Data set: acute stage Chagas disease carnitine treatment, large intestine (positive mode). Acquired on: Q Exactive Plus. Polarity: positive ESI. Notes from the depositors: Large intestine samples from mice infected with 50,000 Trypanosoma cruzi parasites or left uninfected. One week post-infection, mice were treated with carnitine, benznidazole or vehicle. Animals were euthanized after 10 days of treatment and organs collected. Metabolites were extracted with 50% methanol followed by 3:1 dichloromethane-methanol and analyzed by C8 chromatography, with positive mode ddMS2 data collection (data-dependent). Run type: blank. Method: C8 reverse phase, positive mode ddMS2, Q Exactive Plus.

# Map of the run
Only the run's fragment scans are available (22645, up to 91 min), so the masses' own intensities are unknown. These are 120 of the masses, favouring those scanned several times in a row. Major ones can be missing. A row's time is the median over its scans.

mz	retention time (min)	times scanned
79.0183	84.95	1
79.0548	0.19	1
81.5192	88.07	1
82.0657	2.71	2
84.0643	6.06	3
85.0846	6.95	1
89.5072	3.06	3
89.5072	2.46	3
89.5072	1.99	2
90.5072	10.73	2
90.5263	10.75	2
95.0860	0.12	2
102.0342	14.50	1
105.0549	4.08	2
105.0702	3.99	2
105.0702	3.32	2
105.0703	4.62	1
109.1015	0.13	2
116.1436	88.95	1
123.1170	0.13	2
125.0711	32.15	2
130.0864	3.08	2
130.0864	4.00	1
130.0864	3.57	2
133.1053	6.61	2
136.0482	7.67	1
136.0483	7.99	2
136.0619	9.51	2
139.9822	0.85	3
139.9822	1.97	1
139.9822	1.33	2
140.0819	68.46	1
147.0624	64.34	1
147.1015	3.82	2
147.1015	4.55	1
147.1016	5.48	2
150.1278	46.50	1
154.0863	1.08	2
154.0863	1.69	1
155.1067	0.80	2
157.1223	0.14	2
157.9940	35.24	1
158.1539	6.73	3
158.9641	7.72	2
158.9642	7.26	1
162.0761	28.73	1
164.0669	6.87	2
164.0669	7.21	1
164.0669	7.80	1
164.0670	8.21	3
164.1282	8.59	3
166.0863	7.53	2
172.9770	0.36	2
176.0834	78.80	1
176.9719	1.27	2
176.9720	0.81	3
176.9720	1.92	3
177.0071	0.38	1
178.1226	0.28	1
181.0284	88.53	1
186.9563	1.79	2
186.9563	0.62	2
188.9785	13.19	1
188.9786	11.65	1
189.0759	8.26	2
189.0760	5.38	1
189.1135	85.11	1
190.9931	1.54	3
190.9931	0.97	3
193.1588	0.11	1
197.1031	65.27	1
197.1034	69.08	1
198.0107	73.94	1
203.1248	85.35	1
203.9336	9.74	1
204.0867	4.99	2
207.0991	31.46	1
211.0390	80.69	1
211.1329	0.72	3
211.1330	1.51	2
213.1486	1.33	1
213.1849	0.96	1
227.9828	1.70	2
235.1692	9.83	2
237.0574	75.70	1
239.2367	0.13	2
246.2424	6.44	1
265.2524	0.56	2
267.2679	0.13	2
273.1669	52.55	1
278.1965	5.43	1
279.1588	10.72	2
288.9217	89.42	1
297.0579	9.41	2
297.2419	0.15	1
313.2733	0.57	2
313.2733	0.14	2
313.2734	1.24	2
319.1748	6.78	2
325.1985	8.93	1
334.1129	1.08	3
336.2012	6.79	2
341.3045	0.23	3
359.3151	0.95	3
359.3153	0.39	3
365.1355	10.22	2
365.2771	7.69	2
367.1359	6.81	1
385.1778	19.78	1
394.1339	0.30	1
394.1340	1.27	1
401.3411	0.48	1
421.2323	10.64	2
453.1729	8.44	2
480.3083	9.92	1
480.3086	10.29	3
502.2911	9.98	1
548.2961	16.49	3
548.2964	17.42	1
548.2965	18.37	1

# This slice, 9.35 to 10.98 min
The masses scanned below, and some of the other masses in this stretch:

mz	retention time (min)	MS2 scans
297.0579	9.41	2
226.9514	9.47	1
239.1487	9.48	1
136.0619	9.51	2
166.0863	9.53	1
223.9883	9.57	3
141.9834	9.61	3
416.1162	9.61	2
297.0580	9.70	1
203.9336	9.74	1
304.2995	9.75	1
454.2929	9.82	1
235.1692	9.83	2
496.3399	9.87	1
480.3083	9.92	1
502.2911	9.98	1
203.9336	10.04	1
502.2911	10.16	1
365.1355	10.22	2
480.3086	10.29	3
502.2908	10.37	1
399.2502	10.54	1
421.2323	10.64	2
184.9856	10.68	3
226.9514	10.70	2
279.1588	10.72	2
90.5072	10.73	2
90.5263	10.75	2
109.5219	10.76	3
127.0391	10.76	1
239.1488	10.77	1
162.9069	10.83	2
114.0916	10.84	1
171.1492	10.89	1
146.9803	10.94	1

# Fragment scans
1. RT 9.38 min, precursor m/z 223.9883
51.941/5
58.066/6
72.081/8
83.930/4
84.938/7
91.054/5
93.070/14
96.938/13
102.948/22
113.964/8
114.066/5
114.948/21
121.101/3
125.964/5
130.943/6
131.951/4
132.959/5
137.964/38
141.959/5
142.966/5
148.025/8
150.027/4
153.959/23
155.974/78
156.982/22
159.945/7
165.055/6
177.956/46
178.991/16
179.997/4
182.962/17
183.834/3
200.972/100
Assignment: Likely inorganic or metal-containing ion. (p = 0.80)

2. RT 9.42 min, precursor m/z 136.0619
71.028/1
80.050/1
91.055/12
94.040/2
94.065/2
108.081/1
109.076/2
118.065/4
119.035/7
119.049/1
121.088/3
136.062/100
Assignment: The ion is C5H6N5+.

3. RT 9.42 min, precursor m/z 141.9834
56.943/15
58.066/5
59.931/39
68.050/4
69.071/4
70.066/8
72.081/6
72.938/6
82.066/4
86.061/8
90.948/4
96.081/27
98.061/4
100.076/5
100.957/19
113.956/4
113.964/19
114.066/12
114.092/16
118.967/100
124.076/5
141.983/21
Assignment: No confident formula. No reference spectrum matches.

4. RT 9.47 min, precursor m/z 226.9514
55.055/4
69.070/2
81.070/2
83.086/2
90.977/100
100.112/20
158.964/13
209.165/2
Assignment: Likely salt cluster ion. (p = 0.97)

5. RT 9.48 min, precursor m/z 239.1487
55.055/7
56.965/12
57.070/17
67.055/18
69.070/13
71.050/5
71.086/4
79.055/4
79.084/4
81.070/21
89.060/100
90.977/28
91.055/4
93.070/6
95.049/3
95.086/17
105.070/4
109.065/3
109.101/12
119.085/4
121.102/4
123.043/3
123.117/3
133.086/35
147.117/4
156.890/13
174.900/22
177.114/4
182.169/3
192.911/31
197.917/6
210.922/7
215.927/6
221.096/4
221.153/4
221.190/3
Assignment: [M+H]+ of C10H22O6; probably pentaethylene glycol, OCCOCCOCCOCCOCCO or a near isomer. (p = 0.87). Class: Organooxygen compounds.
Assigned peaks:
m/z 55.055 C4H7+
m/z 57.070 C4H9+
m/z 67.055 C5H7+
m/z 69.070 C5H9+
m/z 71.050 C4H7O+
m/z 79.055 C6H7+
m/z 81.070 C6H9+
m/z 89.060 C4H9O2+
m/z 91.055 C7H7+
m/z 93.070 C7H9+
m/z 95.086 C7H11+
m/z 109.101 C8H13+
m/z 119.085 C9H11+
m/z 133.086 C6H13O3+
Candidates for C10H22O6 [M+H]+, with the chance of each:
pentaethylene glycol, OCCOCCOCCOCCOCCO, p=42%
not listed, p=58%

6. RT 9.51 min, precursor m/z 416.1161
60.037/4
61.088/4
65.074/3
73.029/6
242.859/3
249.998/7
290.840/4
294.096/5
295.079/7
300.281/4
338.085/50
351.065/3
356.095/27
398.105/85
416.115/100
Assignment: Likely formula C15H23NO11 ([M+Na]+, ion C15H23NNaO11+). (p = 0.73).
Assigned peaks:
m/z 73.029 C3H5O2+
m/z 294.096 C14H16NO6+
m/z 295.079 C12H16NaO7+
m/z 338.085 C13H17NNaO8+ (loss of C2H6O3)
m/z 356.095 C13H19NNaO9+ (loss of C2H4O2)
m/z 398.105 C15H21NNaO10+ (loss of H2O)
m/z 416.115 C15H23NNaO11+ (precursor)
Candidates for C15H23NO11 [M+Na]+, with the chance of each:
CC(=O)NC1C(O)CC(O)(C(=O)O)OC1C(OC(C)=O)C(O)COC(C)=O, p=13%
CC(=O)NC1C(O)CC(O)(C(=O)O)OC1C(O)C(COC(C)=O)OC(C)=O, p=8%
CC(=O)NC(C(O)CC(=O)C(=O)O)C(O)C(OC(C)=O)C(O)COC(C)=O, p=4%
CC(=O)NC1C(OC(C)=O)CC(O)(C(=O)O)OC1C(O)C(O)COC(C)=O (in silico), p=3%
not listed, p=72%

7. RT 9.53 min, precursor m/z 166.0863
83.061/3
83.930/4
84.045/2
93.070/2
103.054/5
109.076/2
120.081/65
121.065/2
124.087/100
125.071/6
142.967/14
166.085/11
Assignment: The ion is C9H12NO2+.

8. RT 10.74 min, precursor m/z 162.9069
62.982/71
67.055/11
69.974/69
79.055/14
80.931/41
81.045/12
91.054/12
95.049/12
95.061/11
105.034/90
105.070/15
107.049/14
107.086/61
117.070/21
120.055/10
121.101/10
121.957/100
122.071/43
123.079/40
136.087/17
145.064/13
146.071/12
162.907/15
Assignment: No confident formula. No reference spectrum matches.

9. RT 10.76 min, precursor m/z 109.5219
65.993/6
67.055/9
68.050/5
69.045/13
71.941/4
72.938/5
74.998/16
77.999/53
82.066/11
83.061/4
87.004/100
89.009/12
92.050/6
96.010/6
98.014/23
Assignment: No confident formula. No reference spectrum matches.

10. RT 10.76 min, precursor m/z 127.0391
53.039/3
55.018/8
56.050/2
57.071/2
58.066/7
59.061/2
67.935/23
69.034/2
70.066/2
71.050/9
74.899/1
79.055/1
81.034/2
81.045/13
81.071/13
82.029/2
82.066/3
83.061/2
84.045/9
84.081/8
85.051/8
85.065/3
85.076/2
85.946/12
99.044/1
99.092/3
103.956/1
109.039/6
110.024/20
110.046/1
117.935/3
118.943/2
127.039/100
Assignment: Neutral losses: C2H2O3 to 53.039. Fragments with one fitting formula: 99.044 C5H7O2+, 82.029 C4H4NO+, 81.045 C4H5N2+, 79.055 C6H7+. No confident formula. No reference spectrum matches.

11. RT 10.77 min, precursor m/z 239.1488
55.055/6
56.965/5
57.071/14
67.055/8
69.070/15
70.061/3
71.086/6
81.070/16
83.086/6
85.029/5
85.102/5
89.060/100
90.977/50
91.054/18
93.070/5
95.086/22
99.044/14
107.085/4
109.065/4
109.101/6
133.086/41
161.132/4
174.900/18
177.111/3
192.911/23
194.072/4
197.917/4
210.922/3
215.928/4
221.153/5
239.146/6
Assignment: Likely formula C10H22O6 ([M+H]+, ion C10H23O6+). (p = 0.82).
Assigned peaks:
m/z 55.055 C4H7+
m/z 57.071 C4H9+
m/z 67.055 C5H7+
m/z 69.070 C5H9+
m/z 71.086 C5H11+
m/z 81.070 C6H9+
m/z 83.086 C6H11+
m/z 85.029 C4H5O2+
m/z 85.102 C6H13+
m/z 89.060 C4H9O2+
m/z 91.054 C7H7+
m/z 93.070 C7H9+
m/z 95.086 C7H11+
m/z 99.044 C5H7O2+
m/z 107.085 C8H11+
m/z 109.101 C8H13+
m/z 133.086 C6H13O3+
m/z 239.146 C10H23O6+ (precursor)
Candidates for C10H22O6 [M+H]+, with the chance of each:
pentaethylene glycol, OCCOCCOCCOCCOCCO, p=24%
not listed, p=76%

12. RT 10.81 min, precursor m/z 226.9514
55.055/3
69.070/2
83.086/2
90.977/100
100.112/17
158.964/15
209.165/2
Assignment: Likely salt cluster ion. (p = 0.97)

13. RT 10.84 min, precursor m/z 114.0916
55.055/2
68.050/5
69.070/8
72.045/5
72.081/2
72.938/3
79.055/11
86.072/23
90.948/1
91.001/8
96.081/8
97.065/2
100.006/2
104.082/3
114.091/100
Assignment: [M+H]+ of C6H11NO; best candidate, uncertain: Caprolactam, OC1=NCCCCC1. (p = 0.65).
Assigned peaks:
m/z 55.055 C4H7+ (loss of C2H5NO)
m/z 68.050 C4H6N+ (loss of C2H6O)
m/z 69.070 C5H9+ (loss of CH3NO)
m/z 72.045 C3H6NO+ (loss of C3H6)
m/z 72.081 C4H10N+ (loss of C2H2O)
m/z 79.055 C6H7+ (loss of H2O + NH3)
m/z 96.081 C6H10N+ (loss of H2O)
m/z 97.065 C6H9O+ (loss of NH3)
m/z 114.091 C6H12NO+ (precursor)
Candidates, with the chance of each:
Caprolactam, OC1=NCCCCC1 as [M+H]+, p=65%
Aminocaproic acid, NCCCCCC(=O)O as [M+H-H2O]+, p=4%
not listed, p=31%

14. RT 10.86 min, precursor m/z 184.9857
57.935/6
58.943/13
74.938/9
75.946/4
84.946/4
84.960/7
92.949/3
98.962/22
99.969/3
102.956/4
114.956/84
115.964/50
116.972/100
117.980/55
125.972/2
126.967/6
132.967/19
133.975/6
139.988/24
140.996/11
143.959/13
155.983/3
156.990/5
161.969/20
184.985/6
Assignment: Likely inorganic or metal-containing ion. (p = 0.80)

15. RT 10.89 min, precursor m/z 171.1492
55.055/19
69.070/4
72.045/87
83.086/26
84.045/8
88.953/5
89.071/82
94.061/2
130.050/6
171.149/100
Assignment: [M+H]+ of C9H18N2O; best candidate, uncertain: 3-Cyclohexyl-1,1-dimethylurea, CN(C)C(=O)NC1CCCCC1. (p = 0.55).
Assigned peaks:
m/z 55.055 C4H7+
m/z 69.070 C5H9+
m/z 72.045 C3H6NO+ (loss of C6H13N)
m/z 83.086 C6H11+ (loss of C3H8N2O)
m/z 84.045 C4H6NO+ (loss of C5H13N)
m/z 89.071 C3H9N2O+ (loss of C6H10)
m/z 171.149 C9H19N2O+ (precursor)
Candidates for C9H18N2O [M+H]+, with the chance of each:
3-Cyclohexyl-1,1-dimethylurea, CN(C)C(=O)NC1CCCCC1, p=55%
not listed, p=45%

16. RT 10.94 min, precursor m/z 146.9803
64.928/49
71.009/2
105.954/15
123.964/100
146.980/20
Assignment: Likely inorganic or metal-containing ion. (p = 0.80)

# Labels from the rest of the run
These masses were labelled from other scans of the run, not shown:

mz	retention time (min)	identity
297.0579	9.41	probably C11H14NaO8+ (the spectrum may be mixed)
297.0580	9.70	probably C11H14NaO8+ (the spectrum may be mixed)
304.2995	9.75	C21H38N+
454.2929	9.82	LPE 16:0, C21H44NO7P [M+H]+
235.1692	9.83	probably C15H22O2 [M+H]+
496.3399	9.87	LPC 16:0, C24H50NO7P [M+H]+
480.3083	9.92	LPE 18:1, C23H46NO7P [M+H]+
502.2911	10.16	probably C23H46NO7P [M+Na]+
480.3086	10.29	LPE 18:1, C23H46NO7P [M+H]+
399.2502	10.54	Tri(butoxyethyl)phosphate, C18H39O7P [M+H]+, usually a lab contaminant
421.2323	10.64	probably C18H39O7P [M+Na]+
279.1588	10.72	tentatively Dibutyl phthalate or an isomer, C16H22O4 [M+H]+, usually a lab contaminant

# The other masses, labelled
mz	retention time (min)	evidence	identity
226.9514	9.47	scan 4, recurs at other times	probably a salt cluster ion (perhaps background, or a peak's tail)
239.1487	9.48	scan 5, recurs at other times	likely pentaethylene glycol or an isomer, C10H22O6 [M+H]+, usually a lab contaminant (perhaps background, or a peak's tail)
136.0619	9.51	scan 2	probably C5H6N5+
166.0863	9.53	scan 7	probably C9H12NO2+
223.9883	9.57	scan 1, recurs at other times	probably an inorganic or metal-containing ion (perhaps background, or a peak's tail)
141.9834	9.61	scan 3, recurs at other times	no label (perhaps background, or a peak's tail)
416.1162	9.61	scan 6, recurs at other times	probably C15H23NO11 [M+Na]+ (perhaps background, or a peak's tail)
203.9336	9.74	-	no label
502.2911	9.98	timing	probably [M+Na]+ of the molecule that gives 480.3083 (LPE 18:1)
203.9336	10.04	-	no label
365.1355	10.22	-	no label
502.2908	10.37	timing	probably [M+Na]+ of the molecule that gives 480.3086 (LPE 18:1)
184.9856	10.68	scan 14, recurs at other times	probably an inorganic or metal-containing ion (perhaps background, or a peak's tail)
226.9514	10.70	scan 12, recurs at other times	probably a salt cluster ion (perhaps background, or a peak's tail)
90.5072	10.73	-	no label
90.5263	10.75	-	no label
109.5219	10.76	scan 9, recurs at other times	no label (perhaps background, or a peak's tail)
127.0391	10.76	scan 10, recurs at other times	no label (perhaps background, or a peak's tail)
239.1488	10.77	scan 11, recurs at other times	probably C10H22O6 [M+H]+ (perhaps background, or a peak's tail)
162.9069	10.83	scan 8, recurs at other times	no label (perhaps background, or a peak's tail)
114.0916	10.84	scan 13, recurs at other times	tentatively Caprolactam, C6H11NO [M+H]+, usually a lab contaminant (perhaps background, or a peak's tail)
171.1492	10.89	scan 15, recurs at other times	tentatively 3-Cyclohexyl-1,1-dimethylurea, C9H18N2O [M+H]+ (perhaps background, or a peak's tail)
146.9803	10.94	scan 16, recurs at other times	probably an inorganic or metal-containing ion (perhaps background, or a peak's tail)

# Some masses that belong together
- At 9.92 min, 2 masses probably come from one molecule, LPE 18:1 (C23H46NO7P): 480.3083 [M+H]+ and 502.2911 [M+Na]+.
- At 10.29 min, 2 masses probably come from one molecule, LPE 18:1 (C23H46NO7P): 480.3086 [M+H]+ and 502.2908 [M+Na]+.